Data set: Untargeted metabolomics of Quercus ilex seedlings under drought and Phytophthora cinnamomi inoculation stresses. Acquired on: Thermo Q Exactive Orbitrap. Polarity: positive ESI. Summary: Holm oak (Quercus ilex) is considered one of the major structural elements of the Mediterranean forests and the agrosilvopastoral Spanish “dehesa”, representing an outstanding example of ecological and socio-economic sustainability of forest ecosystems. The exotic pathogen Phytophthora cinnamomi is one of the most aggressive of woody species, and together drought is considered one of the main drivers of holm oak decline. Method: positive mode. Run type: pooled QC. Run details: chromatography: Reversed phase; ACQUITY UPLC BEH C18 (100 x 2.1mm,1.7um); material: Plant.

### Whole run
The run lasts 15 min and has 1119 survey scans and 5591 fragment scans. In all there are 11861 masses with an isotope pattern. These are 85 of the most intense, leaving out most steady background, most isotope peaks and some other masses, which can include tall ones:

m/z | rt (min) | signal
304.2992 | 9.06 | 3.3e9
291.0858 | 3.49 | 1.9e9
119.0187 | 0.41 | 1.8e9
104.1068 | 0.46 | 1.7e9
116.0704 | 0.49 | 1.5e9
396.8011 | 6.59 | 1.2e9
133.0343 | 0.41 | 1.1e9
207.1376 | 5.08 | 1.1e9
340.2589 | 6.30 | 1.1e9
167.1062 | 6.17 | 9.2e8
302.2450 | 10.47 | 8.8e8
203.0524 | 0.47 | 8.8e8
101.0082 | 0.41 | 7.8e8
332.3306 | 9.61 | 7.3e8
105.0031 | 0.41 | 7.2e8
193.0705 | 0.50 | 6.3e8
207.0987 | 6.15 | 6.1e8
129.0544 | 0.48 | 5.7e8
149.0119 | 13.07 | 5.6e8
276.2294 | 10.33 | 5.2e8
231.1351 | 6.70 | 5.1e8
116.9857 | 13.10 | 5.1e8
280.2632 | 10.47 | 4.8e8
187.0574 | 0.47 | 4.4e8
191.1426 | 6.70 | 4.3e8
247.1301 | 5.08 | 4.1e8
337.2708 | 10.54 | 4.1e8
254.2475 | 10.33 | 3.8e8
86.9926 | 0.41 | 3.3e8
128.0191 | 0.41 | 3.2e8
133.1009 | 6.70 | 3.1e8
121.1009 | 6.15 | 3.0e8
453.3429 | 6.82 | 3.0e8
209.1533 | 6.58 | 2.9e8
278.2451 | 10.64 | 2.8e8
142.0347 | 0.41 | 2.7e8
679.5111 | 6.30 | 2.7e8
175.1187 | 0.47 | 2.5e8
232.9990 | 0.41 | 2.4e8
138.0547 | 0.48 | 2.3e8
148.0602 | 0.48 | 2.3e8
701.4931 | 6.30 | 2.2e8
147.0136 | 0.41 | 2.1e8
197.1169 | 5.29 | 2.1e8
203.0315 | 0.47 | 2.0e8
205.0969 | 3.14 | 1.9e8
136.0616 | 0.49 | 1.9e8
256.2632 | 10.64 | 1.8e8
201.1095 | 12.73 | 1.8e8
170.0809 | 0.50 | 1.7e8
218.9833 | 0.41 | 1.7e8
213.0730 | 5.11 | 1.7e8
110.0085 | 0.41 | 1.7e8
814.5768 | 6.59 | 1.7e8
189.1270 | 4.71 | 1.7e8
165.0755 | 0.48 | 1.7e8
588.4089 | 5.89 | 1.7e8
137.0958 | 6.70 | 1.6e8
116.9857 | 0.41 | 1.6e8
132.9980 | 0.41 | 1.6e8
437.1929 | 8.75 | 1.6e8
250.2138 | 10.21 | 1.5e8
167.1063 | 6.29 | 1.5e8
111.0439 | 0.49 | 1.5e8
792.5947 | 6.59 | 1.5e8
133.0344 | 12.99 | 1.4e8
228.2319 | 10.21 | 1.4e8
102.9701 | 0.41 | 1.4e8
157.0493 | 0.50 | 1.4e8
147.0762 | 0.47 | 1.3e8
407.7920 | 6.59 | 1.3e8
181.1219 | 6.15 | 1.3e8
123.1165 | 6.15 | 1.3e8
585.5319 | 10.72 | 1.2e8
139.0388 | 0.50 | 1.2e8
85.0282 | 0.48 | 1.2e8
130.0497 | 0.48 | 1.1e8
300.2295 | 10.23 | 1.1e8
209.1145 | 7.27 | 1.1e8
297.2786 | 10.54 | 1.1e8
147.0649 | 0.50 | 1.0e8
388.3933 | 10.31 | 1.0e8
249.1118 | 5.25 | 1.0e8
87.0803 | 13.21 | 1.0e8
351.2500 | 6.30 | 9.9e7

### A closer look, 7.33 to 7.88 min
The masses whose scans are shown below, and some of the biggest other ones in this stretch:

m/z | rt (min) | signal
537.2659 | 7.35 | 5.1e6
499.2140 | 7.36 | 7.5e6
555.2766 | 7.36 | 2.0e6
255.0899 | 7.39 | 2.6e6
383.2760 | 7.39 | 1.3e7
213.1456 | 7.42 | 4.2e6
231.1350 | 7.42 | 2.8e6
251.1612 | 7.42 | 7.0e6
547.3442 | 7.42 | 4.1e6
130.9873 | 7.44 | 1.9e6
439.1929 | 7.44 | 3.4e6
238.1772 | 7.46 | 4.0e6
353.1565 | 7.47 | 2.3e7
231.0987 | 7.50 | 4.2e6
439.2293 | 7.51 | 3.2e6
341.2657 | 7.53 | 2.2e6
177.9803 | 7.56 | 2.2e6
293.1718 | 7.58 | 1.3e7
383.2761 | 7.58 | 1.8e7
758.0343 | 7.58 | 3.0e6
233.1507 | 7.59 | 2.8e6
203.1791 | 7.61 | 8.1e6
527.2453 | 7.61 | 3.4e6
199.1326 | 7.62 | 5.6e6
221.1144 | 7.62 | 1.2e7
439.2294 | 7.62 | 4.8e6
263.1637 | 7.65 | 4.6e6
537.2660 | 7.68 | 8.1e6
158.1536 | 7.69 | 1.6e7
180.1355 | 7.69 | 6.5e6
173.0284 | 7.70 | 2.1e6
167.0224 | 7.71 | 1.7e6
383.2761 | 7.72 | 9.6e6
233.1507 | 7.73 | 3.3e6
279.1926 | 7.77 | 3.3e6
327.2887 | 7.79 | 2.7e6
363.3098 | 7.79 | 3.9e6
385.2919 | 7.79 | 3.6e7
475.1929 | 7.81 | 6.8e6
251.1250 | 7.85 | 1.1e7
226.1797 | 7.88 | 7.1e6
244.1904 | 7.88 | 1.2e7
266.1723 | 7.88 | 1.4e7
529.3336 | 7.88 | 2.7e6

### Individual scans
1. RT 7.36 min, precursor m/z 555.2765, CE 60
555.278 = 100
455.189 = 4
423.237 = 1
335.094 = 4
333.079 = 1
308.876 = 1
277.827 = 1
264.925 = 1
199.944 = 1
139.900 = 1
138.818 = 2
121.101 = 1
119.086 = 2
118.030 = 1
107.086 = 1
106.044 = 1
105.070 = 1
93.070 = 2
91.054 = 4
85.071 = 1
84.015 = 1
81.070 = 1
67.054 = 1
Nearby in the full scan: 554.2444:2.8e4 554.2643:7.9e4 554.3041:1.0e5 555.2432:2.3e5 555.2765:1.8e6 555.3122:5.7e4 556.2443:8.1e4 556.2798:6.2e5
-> Ion formula probably C26H44NaO11+. This ion alone may not settle the call. (p = 0.56)

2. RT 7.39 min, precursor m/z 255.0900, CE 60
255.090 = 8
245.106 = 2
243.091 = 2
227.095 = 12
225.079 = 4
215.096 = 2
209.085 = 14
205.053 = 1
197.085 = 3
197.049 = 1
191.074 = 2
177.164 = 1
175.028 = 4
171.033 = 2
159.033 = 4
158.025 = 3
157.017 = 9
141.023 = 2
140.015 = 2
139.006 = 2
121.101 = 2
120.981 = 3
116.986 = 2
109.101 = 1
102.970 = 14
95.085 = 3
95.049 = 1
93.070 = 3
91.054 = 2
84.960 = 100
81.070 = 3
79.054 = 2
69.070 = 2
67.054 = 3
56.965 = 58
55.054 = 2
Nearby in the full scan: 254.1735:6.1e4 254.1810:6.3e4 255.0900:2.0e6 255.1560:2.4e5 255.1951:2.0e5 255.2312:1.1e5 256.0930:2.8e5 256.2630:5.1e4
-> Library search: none. No confident formula. Mass differences fit CO to 227.095, CH2O2 to 209.085.

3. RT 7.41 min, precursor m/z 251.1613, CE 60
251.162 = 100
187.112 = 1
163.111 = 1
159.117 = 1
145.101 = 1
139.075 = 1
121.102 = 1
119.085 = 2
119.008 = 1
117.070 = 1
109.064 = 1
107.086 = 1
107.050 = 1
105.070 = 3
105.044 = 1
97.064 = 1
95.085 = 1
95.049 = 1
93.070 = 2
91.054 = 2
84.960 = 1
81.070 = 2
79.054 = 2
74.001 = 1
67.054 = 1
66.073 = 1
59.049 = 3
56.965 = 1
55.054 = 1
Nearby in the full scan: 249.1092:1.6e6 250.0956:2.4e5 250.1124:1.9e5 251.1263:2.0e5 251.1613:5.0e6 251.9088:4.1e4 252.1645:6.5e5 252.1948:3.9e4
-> Ion formula probably C13H24NaO3+. (p = 0.74)

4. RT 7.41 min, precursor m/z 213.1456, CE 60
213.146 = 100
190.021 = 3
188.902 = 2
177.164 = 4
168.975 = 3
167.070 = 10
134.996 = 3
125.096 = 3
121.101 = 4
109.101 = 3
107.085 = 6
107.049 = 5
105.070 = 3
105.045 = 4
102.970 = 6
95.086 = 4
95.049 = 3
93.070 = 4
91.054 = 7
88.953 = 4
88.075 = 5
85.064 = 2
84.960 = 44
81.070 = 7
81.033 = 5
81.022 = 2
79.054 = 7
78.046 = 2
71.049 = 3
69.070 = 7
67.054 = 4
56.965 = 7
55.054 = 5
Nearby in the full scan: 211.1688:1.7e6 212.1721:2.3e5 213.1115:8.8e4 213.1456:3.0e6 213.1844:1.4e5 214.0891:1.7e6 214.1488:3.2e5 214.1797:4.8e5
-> Ion formula probably C10H22NaO3+.

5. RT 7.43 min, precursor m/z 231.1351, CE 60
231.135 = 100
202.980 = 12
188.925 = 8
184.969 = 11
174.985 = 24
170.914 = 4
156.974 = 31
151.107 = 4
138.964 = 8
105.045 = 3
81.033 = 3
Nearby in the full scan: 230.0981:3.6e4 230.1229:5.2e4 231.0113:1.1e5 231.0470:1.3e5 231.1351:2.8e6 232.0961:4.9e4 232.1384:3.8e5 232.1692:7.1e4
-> Likely inorganic or metal-containing ion. (p = 0.80)

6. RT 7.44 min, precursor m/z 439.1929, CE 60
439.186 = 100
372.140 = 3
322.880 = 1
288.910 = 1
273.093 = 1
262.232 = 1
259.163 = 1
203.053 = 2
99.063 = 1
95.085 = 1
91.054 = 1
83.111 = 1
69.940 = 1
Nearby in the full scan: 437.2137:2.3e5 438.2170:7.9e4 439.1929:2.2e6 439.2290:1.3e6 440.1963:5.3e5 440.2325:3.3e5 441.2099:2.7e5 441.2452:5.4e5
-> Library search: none. No confident formula. Fragments with one fitting formula: 95.085 C7H11+, 91.054 C7H7+. Possible markers: 91.054 (benzyl or tropylium).

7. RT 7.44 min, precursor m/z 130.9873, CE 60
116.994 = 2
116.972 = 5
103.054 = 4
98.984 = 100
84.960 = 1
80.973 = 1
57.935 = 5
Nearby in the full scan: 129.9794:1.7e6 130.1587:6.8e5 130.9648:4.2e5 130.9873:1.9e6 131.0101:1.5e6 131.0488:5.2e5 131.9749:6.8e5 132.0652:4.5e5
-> Likely inorganic or metal-containing ion. (p = 0.80) The spectrum may be mixed.

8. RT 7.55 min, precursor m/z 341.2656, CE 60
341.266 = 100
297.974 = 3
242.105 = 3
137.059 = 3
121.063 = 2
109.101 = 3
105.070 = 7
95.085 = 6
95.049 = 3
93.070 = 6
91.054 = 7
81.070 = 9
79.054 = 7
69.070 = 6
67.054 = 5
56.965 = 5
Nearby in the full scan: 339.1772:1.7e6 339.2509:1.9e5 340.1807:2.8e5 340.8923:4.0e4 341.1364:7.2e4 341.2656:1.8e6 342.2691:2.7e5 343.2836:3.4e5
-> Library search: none. Ranked ion formulas (unconfirmed): C18H38NaO4+, score 0.33. Fragments with one fitting formula: 105.070 C8H9+, 93.070 C7H9+, 91.054 C7H7+, 81.070 C6H9+, 79.054 C6H7+. Possible markers: 91.054 (benzyl or tropylium).

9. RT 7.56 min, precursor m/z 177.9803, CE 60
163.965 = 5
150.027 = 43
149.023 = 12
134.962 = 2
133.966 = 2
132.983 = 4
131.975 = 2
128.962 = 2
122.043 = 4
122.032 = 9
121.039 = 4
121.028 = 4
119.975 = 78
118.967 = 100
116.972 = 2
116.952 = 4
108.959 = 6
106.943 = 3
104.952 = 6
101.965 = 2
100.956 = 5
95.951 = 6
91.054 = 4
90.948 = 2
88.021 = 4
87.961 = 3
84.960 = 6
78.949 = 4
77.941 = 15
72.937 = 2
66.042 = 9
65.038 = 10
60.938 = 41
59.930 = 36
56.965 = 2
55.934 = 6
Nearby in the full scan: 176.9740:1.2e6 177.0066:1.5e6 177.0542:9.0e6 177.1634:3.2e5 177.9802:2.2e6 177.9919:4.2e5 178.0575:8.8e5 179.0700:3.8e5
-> Likely inorganic or metal-containing ion. (p = 0.80)

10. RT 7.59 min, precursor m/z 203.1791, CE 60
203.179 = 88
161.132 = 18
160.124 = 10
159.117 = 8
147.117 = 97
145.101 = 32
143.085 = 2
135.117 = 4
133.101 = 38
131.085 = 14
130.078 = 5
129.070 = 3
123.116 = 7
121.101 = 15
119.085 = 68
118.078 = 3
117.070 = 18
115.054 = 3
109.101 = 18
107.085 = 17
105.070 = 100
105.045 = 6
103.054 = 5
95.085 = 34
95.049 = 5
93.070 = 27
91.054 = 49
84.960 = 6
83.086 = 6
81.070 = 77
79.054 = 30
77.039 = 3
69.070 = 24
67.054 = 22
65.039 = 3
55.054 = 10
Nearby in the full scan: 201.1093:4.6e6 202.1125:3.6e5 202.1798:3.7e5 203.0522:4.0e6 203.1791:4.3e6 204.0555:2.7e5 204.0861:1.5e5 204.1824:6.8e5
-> The ion is C15H23+. (p = 1.00)

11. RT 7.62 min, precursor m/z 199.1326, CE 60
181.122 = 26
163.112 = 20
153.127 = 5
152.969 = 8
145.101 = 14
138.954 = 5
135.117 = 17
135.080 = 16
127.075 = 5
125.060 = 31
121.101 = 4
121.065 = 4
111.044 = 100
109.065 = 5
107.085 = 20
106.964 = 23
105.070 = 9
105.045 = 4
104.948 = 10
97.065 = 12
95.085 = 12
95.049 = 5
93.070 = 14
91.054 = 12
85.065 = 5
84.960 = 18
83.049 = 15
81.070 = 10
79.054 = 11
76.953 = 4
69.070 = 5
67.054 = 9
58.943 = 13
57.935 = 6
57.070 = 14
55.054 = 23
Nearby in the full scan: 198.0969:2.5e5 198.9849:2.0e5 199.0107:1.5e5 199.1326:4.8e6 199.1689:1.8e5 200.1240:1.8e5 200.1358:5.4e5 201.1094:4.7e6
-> The ion is C11H19O3+. (p = 1.00)

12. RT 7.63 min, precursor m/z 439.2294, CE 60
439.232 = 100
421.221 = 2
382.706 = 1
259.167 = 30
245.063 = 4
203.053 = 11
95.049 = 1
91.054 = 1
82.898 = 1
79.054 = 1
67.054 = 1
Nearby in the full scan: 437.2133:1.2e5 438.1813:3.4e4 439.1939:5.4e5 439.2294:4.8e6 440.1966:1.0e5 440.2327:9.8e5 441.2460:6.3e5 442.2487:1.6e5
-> C21H36NaO8+; most likely C21H36O8 as [M+Na]+. No structure assigned. (p = 0.99) Class: Prenol lipids.

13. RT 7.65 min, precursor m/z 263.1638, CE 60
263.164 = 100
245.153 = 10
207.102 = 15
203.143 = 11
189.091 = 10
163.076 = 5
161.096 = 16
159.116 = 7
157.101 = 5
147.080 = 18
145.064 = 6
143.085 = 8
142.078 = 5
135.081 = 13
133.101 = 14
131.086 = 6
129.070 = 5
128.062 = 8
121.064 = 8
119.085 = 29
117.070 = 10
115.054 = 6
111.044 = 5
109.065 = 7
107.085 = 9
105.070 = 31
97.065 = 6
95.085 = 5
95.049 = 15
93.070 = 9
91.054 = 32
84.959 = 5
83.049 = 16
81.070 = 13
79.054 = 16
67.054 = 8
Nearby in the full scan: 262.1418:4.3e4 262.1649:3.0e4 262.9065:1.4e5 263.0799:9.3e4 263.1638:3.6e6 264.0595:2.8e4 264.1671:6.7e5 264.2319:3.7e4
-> The ion is C16H23O3+. (p = 1.00)

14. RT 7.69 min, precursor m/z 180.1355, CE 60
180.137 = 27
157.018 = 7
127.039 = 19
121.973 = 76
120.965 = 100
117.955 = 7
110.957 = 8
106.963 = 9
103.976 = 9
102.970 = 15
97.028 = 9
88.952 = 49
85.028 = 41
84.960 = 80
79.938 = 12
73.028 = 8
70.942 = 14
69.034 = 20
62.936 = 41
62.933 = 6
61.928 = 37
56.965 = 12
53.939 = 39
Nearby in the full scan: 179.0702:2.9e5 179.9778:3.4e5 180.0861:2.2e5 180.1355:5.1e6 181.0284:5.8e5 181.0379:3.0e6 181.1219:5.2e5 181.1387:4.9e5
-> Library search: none. No confident formula.

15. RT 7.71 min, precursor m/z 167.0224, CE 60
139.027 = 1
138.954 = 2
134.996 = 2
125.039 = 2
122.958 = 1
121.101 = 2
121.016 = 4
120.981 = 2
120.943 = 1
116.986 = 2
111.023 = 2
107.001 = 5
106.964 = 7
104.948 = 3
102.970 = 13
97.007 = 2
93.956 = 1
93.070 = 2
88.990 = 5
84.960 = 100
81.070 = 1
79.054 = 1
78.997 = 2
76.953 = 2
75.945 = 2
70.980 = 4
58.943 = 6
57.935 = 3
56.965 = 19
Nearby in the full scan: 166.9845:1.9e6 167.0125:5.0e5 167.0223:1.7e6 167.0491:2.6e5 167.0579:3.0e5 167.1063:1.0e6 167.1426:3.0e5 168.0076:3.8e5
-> Likely inorganic or metal-containing ion. (p = 0.80) The spectrum may be mixed.

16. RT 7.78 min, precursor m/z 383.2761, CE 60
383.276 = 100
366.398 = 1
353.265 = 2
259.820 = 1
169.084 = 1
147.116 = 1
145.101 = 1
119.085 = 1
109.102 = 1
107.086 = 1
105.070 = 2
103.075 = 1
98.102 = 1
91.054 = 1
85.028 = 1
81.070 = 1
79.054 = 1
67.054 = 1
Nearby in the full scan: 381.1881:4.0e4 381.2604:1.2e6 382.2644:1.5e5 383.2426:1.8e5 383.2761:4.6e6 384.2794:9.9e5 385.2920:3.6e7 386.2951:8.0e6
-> Ion formula probably C20H40NaO5+. The call may need more than this one scan. (p = 0.83)

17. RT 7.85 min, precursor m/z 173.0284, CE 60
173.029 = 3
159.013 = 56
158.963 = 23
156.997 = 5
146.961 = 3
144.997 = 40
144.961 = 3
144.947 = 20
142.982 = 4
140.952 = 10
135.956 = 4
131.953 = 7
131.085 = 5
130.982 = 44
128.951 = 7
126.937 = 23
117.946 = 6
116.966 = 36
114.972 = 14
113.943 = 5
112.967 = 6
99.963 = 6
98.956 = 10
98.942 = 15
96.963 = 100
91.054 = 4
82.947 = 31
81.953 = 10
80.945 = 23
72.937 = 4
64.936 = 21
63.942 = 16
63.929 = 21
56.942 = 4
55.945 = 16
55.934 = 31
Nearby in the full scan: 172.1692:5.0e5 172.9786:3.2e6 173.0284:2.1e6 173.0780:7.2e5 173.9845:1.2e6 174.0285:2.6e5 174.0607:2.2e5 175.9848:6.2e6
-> Likely inorganic or metal-containing ion. (p = 0.80) The spectrum may be mixed.

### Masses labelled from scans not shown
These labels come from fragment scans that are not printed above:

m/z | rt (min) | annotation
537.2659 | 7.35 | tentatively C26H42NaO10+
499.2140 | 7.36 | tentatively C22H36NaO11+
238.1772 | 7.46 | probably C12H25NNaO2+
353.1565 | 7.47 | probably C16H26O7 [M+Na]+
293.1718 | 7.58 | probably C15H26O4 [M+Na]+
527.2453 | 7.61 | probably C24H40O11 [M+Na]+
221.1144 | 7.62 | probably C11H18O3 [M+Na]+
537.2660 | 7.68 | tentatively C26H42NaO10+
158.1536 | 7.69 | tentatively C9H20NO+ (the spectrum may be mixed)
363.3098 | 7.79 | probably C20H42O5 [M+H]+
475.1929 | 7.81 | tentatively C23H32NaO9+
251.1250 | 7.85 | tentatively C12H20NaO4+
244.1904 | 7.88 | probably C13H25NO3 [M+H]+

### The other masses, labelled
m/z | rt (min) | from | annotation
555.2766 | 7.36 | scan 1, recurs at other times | tentatively C26H44NaO11+ (perhaps background, or a peak's tail)
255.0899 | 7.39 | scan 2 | not assigned
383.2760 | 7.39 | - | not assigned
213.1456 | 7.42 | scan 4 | tentatively C10H22NaO3+
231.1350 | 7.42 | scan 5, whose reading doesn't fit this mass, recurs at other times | not assigned (perhaps background, or a peak's tail)
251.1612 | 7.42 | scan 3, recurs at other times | tentatively C13H24NaO3+ (perhaps background, or a peak's tail)
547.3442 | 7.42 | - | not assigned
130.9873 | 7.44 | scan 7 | probably an inorganic or metal-containing ion
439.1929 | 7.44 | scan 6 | not assigned
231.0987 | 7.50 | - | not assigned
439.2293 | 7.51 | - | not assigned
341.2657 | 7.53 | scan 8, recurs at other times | not assigned (perhaps background, or a peak's tail)
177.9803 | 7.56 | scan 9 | probably an inorganic or metal-containing ion
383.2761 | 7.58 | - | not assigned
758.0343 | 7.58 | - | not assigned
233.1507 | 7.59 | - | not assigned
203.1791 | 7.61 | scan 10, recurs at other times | C15H23+ (perhaps background, or a peak's tail)
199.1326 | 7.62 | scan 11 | C11H19O3+
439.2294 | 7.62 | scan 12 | probably C21H36O8 [M+Na]+
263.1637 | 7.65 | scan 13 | C16H23O3+
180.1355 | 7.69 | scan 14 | not assigned
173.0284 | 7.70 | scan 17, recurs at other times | probably an inorganic or metal-containing ion (perhaps background, or a peak's tail)
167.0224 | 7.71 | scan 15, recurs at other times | probably an inorganic or metal-containing ion (perhaps background, or a peak's tail)
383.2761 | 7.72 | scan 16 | tentatively C20H40NaO5+
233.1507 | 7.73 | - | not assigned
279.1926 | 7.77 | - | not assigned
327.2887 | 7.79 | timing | probably [M+H-2H2O]+ of the molecule that gives 363.3098 (C20H42O5)
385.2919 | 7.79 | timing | probably [M+Na]+ of the molecule that gives 363.3098 (C20H42O5)
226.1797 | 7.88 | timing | probably [M+H-H2O]+ of the molecule that gives 244.1904 (C13H25NO3)
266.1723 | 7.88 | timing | probably [M+Na]+ of the molecule that gives 244.1904 (C13H25NO3)
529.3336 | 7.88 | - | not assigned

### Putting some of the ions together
- At 7.79 min, 3 masses probably come from one molecule, C20H42O5: 363.3098 [M+H]+, 385.2919 [M+Na]+ and 327.2887 [M+H-2H2O]+.
- At 7.88 min, 3 masses probably come from one molecule, C13H25NO3: 244.1904 [M+H]+, 266.1723 [M+Na]+ and 226.1797 [M+H-H2O]+.